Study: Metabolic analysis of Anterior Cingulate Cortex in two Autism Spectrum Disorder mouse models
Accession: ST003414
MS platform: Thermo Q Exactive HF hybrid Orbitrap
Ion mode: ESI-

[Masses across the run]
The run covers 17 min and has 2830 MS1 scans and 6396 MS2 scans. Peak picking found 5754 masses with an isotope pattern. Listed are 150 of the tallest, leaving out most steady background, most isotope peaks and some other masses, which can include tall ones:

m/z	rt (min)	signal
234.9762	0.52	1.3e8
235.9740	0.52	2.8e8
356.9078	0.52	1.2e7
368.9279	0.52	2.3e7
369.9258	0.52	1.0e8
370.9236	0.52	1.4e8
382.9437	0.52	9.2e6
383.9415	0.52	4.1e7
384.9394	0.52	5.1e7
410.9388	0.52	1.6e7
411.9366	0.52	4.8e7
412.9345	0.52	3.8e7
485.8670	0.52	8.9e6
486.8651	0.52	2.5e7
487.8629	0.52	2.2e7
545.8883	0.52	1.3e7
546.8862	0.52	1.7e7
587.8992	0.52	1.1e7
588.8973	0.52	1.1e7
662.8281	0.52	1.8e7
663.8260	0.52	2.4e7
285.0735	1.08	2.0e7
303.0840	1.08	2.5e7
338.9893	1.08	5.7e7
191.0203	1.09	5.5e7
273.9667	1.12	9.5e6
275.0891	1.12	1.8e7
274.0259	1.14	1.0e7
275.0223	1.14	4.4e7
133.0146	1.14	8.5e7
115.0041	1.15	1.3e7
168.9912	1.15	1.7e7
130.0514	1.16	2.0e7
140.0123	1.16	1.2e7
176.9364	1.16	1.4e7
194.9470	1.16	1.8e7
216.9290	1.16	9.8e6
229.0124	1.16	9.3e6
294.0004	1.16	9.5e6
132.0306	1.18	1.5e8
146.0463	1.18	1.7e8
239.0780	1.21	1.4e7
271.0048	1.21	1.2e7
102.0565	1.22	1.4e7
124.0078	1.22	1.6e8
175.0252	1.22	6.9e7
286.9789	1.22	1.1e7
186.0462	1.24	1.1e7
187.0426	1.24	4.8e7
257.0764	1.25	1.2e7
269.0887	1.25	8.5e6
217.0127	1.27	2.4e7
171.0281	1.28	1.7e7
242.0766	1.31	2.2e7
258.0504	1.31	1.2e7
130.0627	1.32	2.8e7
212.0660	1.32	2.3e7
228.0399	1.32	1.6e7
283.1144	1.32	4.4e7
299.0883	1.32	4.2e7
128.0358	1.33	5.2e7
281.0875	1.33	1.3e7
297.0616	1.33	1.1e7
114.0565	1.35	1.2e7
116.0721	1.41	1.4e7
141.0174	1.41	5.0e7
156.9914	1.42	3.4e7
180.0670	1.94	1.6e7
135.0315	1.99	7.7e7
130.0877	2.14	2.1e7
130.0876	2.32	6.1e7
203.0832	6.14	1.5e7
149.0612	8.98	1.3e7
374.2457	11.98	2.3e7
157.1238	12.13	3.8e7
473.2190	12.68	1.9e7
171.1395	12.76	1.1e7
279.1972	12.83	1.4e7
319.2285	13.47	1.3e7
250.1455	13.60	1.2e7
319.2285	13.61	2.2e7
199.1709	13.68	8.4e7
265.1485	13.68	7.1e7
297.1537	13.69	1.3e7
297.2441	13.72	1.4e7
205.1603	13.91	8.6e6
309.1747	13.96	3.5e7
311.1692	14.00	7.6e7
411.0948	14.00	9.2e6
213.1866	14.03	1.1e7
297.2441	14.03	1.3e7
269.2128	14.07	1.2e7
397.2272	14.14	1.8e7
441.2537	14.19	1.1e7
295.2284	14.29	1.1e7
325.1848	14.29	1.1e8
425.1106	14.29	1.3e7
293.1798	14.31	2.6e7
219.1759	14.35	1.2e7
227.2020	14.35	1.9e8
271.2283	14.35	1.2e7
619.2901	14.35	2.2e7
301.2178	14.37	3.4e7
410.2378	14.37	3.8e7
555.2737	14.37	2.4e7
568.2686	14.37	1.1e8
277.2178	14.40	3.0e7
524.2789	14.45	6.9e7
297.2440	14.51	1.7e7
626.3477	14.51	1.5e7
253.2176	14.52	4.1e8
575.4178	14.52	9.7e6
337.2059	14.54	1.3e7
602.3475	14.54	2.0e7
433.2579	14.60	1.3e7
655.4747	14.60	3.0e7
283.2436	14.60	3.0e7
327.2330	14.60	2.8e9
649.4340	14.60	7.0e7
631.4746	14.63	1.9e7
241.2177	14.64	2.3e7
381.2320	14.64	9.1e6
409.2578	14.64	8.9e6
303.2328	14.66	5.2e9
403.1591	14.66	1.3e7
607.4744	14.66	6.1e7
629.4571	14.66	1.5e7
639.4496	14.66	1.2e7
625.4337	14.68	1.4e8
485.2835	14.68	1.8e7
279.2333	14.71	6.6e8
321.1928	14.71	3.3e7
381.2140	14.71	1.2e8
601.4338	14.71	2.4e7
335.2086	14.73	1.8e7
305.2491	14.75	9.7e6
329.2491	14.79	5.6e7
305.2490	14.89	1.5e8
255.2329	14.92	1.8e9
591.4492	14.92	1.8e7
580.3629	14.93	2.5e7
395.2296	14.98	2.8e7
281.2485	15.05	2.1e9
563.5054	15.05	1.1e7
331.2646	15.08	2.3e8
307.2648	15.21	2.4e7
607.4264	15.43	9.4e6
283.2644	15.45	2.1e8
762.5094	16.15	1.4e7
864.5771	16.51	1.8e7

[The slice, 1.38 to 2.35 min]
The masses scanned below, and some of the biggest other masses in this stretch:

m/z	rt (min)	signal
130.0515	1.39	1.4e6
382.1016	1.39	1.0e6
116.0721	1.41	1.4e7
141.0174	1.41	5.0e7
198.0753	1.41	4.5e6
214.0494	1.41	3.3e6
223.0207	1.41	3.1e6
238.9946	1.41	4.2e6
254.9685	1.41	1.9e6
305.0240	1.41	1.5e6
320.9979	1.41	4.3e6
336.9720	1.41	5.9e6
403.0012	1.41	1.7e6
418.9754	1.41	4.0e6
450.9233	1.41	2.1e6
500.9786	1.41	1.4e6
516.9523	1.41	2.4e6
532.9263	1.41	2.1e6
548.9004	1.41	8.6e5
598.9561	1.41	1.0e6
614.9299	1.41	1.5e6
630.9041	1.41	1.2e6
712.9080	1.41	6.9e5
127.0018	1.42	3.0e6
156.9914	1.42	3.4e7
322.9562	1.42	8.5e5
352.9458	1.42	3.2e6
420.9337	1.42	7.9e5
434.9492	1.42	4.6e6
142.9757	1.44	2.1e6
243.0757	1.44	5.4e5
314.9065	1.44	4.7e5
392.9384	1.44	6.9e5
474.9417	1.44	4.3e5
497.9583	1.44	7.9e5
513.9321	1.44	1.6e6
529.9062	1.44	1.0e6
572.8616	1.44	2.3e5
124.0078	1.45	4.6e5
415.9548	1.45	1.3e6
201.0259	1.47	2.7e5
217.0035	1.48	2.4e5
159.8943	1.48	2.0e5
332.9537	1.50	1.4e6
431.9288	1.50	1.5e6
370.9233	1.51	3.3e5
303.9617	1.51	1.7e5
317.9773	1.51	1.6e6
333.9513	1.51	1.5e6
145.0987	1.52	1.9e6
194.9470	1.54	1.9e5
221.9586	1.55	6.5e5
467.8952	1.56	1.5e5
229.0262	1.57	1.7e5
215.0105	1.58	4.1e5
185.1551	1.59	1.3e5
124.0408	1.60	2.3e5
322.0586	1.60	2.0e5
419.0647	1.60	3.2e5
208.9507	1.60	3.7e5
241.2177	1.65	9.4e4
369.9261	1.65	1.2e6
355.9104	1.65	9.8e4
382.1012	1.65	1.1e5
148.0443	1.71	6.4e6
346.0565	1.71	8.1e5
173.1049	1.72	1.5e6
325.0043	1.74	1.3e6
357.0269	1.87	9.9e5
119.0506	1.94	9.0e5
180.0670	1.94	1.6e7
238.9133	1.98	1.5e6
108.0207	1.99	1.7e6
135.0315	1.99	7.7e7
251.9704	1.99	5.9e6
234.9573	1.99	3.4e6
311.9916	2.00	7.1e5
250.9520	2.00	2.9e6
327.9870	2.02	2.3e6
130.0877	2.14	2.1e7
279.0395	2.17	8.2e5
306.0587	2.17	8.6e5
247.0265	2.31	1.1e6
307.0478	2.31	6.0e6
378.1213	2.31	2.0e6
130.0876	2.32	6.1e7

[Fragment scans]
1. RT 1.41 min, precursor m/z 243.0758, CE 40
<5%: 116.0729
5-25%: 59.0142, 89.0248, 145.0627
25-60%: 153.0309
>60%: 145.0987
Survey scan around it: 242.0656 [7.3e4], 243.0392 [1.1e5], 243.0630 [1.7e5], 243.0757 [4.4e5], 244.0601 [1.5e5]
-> Formula only (level 4): C6H17N2O6P, [M-H]-.
Assigned peaks:
m/z 153.0309 C6H5N2O3-
m/z 145.0987 C6H13N2O2- (H3PO4 lost)
m/z 145.0627 C5H9N2O3-
m/z 116.0729 C5H10NO2-
m/z 89.0248 C3H5O3-
m/z 59.0142 C2H3O2-

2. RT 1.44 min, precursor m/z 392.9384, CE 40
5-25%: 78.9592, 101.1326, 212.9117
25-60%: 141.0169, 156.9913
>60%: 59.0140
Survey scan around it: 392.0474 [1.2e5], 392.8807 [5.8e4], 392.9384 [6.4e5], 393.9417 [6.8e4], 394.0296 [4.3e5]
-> Probably not a sample metabolite as such: salt cluster ion, C6H13O11PNaK2-. Confidence 0.94.

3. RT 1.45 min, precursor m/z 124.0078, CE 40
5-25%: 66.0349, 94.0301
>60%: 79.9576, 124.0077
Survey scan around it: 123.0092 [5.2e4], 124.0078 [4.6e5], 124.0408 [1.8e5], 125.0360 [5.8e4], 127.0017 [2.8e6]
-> [M-H]- of C2H7NO3S: Taurine, NCCS(=O)(=O)O. Confidence 0.95. Class: Organic sulfonic acids and derivatives.
Chance of each structure for C2H7NO3S [M-H]-:
0.95 Taurine, NCCS(=O)(=O)O
0.05 other

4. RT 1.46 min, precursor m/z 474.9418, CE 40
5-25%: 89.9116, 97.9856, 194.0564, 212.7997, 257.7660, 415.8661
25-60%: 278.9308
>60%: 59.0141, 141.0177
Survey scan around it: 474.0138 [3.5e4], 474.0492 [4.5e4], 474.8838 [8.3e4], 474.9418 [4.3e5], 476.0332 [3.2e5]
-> Probably not a sample metabolite as such: salt cluster ion, C8H16O13PNa2K2-. Confidence 0.78.

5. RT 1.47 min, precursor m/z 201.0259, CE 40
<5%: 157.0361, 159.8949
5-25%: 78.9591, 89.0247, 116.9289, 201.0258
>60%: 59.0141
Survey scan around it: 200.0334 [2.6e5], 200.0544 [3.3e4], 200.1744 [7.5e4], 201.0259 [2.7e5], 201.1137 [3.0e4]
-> Unknown.

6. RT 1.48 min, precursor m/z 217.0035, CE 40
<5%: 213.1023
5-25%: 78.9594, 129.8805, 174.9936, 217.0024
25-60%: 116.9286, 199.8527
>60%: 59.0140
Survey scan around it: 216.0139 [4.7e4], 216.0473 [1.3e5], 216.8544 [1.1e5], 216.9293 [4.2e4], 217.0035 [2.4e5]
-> Precursor loses C2H2O to 174.9936. Candidate ion formulas, none certain: C4H11O6P2-, score 0.15.

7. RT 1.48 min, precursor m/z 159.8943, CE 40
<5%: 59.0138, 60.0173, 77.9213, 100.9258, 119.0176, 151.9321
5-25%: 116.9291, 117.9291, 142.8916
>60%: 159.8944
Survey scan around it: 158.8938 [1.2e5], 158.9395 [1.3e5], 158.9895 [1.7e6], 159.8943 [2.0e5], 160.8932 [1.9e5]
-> Reads as inorganic or metal-containing ion. Confidence 0.80.

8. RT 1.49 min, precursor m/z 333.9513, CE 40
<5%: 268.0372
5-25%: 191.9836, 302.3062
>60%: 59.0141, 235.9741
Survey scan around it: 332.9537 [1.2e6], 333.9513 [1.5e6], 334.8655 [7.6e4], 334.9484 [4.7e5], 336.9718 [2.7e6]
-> Probably not a sample metabolite as such: salt cluster ion, C6H11NO8PK2-. Confidence 0.95.

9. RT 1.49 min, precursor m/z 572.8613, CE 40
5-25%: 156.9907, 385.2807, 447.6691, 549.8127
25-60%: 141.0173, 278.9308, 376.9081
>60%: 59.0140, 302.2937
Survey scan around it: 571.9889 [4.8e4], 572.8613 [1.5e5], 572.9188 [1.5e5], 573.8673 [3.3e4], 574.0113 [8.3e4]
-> Probably not a sample metabolite as such: salt cluster ion, C8H9O16ClNa6K-. Confidence 0.63. The spectrum may be mixed.

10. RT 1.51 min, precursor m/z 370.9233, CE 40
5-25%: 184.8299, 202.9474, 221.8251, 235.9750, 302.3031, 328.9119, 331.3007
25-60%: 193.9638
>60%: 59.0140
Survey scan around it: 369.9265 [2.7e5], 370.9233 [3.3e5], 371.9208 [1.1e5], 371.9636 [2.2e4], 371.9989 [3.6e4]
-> Reads as inorganic or metal-containing ion. Confidence 0.80.

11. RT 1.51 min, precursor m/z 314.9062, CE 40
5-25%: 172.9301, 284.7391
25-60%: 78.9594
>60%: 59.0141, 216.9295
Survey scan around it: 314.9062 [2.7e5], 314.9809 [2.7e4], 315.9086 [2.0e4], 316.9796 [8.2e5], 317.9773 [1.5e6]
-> Reads as inorganic or metal-containing ion. Confidence 0.65.

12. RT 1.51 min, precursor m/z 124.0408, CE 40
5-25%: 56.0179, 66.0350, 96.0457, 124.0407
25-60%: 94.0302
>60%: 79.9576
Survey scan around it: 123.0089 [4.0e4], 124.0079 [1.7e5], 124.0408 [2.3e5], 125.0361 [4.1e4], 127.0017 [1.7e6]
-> Ion formula C6H6NO2-; adduct and structure open.

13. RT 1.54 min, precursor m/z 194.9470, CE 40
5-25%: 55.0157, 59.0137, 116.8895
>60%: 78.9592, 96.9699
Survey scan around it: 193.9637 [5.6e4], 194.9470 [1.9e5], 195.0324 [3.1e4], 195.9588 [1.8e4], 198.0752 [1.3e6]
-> Probably not a sample metabolite as such: salt cluster ion, C2H5O6PK-. Confidence 0.93.

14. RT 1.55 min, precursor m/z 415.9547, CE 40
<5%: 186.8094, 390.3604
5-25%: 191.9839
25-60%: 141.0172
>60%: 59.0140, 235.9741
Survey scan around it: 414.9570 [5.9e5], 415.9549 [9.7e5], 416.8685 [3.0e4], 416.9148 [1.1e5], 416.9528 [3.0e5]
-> Probably not a sample metabolite as such: salt cluster ion, C8H14NO10PNaK2-. Confidence 0.92.

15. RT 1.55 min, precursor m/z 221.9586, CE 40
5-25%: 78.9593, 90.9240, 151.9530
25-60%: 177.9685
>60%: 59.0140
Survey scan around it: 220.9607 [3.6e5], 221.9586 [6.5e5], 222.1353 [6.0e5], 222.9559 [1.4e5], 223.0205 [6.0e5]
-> Precursor loses CO2 to 177.9685. The spectrum may be mixed.

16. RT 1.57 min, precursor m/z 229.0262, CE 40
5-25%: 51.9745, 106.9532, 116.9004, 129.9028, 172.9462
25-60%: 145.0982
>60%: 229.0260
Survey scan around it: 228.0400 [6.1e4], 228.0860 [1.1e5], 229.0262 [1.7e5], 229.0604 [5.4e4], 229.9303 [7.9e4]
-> Reads as inorganic or metal-containing ion. Confidence 0.65.

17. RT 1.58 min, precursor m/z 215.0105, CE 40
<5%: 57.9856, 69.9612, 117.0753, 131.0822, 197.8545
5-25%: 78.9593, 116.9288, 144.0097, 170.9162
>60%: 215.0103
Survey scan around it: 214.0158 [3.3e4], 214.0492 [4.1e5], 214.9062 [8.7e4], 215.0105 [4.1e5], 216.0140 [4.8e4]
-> Tentative composition C10H3N2O4-.

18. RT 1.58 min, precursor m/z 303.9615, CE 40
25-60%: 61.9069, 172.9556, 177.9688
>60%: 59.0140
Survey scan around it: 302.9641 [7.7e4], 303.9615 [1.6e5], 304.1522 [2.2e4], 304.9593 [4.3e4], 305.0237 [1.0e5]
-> Reads as inorganic or metal-containing ion. Confidence 0.65.

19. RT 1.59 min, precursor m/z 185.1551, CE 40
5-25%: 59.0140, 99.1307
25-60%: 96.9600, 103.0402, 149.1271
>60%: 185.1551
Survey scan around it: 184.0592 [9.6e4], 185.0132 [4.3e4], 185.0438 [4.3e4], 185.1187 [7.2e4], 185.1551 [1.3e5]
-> C11H21O2-; most likely C11H22O2 as [M-H]-. No structure assigned. The spectrum may be mixed.

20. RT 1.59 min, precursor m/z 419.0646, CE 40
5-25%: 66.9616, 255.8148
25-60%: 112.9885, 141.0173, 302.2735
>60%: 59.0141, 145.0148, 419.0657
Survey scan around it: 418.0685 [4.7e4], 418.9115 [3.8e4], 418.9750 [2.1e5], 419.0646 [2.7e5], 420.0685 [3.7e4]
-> Unknown. The spectrum may be mixed.

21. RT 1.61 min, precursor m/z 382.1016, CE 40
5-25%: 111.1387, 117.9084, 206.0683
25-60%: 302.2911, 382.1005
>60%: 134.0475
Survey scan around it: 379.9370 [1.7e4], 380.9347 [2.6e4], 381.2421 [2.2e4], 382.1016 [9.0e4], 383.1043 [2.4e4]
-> C14H16N5O8-; most likely C14H17N5O8 as [M-H]-. No structure assigned. Confidence 0.91.
Assigned peaks:
m/z 382.1005 precursor
m/z 206.0683 C8H8N5O2-
m/z 134.0475 C5H4N5-
Chance of each structure for C14H17N5O8 [M-H]-:
0.40 S-N6-succinyladenosine, O=C(O)CC(Nc1ncnc2c1ncn2C1OC(CO)C(O)C1O)C(=O)O
0.03 CC(C(=O)O)(C(=O)O)C1(n2cnc3c(N)ncnc32)OC(CO)C(O)C1O
0.57 other

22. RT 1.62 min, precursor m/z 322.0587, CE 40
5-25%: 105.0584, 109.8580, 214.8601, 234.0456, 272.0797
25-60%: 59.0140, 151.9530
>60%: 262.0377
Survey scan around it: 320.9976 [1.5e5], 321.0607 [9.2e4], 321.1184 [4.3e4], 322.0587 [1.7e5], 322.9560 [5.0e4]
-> Precursor loses C2H4O2 to 262.0377.

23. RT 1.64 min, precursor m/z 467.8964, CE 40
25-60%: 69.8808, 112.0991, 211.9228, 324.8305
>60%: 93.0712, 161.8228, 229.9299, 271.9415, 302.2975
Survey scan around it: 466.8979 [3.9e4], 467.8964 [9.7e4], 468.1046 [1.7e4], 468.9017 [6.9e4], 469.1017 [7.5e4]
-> Reads as inorganic or metal-containing ion. Confidence 0.65.

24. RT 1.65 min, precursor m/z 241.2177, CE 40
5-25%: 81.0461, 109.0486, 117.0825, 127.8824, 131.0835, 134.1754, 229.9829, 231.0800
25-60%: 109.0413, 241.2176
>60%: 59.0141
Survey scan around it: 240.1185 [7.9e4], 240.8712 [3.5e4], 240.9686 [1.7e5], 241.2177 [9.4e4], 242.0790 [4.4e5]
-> Tentative composition C15H29O2-. Confidence 0.83. The spectrum may be mixed.
Assigned peaks:
m/z 241.2176 precursor
m/z 59.0141 C2H3O2-
Chance of each structure for C15H30O2 [M-H]-:
0.11 Tridecyl acetate, CCCCCCCCCCCCCOC(C)=O
0.04 11-methyldodecyl acetate, CC(=O)OCCCCCCCCCCC(C)C
0.85 other

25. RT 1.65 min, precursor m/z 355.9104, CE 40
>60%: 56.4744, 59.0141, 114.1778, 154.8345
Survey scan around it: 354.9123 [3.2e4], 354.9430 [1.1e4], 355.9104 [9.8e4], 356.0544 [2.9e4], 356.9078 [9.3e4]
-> Reads as inorganic or metal-containing ion. A better scan would help confirm this. Confidence 0.78.

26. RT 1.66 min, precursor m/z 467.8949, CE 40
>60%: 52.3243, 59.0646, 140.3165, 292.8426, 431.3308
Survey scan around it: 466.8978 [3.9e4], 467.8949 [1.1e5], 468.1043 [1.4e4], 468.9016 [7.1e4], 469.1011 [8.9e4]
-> Reads as inorganic or metal-containing ion. A better scan would help confirm this. Confidence 0.78.

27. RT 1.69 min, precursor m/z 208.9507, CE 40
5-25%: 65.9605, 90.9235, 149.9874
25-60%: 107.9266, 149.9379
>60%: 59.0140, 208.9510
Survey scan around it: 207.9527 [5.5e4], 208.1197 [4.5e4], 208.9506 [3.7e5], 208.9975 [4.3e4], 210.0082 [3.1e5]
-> Reads as inorganic or metal-containing ion. Confidence 0.80.

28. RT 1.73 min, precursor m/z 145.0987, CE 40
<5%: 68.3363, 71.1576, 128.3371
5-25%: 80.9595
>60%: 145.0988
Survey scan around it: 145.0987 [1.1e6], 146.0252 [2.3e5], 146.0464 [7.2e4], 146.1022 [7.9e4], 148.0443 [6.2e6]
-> Tentative composition C6H13N2O2-. A better scan would help confirm this.

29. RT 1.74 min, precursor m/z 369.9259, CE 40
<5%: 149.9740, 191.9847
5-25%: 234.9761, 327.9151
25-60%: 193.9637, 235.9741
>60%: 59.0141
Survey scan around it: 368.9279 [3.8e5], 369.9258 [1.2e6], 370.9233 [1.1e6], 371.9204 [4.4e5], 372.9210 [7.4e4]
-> Reads as inorganic or metal-containing ion. Confidence 0.80.

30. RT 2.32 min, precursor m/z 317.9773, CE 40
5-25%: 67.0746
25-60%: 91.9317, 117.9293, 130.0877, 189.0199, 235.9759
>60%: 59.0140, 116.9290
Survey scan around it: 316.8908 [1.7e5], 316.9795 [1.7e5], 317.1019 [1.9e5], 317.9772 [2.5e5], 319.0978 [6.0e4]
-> Reads as inorganic or metal-containing ion. Confidence 0.80.

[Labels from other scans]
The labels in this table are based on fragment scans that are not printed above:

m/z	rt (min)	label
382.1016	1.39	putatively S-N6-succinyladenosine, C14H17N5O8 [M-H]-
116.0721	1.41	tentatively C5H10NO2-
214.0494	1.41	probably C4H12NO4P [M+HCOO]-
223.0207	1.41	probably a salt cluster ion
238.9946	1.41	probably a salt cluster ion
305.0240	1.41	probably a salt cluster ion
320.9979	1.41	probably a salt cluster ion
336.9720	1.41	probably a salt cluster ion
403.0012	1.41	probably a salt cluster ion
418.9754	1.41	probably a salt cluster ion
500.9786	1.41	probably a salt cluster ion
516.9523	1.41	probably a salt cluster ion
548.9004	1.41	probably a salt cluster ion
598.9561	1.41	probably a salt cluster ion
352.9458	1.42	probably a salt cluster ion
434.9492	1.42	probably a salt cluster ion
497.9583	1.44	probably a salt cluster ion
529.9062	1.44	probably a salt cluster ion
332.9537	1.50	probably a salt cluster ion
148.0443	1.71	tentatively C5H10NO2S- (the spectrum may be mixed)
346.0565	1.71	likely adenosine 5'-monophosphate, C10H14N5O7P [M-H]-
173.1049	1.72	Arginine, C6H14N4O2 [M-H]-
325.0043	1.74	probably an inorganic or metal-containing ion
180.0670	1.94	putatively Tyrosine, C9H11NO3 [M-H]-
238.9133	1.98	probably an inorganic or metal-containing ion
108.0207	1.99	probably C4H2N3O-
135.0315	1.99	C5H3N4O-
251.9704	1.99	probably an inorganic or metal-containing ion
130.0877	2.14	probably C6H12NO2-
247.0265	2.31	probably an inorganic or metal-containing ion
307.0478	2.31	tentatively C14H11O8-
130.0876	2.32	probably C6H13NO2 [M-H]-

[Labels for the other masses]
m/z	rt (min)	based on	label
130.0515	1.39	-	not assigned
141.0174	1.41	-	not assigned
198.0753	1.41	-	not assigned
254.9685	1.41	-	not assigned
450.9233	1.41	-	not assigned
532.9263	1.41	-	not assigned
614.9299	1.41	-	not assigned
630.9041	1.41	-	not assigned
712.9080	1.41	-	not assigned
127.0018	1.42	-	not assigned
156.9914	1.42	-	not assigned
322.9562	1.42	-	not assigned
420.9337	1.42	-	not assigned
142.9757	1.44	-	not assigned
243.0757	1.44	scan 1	probably C6H17N2O6P [M-H]-
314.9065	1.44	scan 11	probably an inorganic or metal-containing ion
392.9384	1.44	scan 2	probably a salt cluster ion
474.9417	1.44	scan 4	probably a salt cluster ion
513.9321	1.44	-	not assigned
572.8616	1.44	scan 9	probably a salt cluster ion
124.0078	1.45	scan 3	Taurine, C2H7NO3S [M-H]-
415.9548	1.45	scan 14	probably a salt cluster ion
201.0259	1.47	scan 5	not assigned
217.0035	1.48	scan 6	not assigned
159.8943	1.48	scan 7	probably an inorganic or metal-containing ion
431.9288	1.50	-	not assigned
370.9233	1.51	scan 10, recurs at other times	probably an inorganic or metal-containing ion (perhaps background, or a peak's tail)
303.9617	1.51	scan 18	probably an inorganic or metal-containing ion
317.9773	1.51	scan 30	probably an inorganic or metal-containing ion
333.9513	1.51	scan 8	probably a salt cluster ion
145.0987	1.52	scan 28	tentatively C6H13N2O2-
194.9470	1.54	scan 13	probably a salt cluster ion
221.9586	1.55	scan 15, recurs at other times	not assigned (perhaps background, or a peak's tail)
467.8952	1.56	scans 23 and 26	probably an inorganic or metal-containing ion
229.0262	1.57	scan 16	probably an inorganic or metal-containing ion
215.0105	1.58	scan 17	tentatively C10H3N2O4-
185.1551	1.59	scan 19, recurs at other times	probably C11H22O2 [M-H]- (the spectrum may be mixed) (perhaps background, or a peak's tail)
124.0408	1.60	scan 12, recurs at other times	probably C6H6NO2- (perhaps background, or a peak's tail)
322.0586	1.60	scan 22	not assigned
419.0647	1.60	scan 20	not assigned
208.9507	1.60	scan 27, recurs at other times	probably an inorganic or metal-containing ion (perhaps background, or a peak's tail)
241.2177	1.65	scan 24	tentatively C15H29O2- (the spectrum may be mixed)
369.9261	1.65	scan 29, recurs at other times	probably an inorganic or metal-containing ion (perhaps background, or a peak's tail)
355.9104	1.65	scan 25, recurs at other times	probably an inorganic or metal-containing ion (perhaps background, or a peak's tail)
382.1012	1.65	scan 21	probably C14H17N5O8 [M-H]-
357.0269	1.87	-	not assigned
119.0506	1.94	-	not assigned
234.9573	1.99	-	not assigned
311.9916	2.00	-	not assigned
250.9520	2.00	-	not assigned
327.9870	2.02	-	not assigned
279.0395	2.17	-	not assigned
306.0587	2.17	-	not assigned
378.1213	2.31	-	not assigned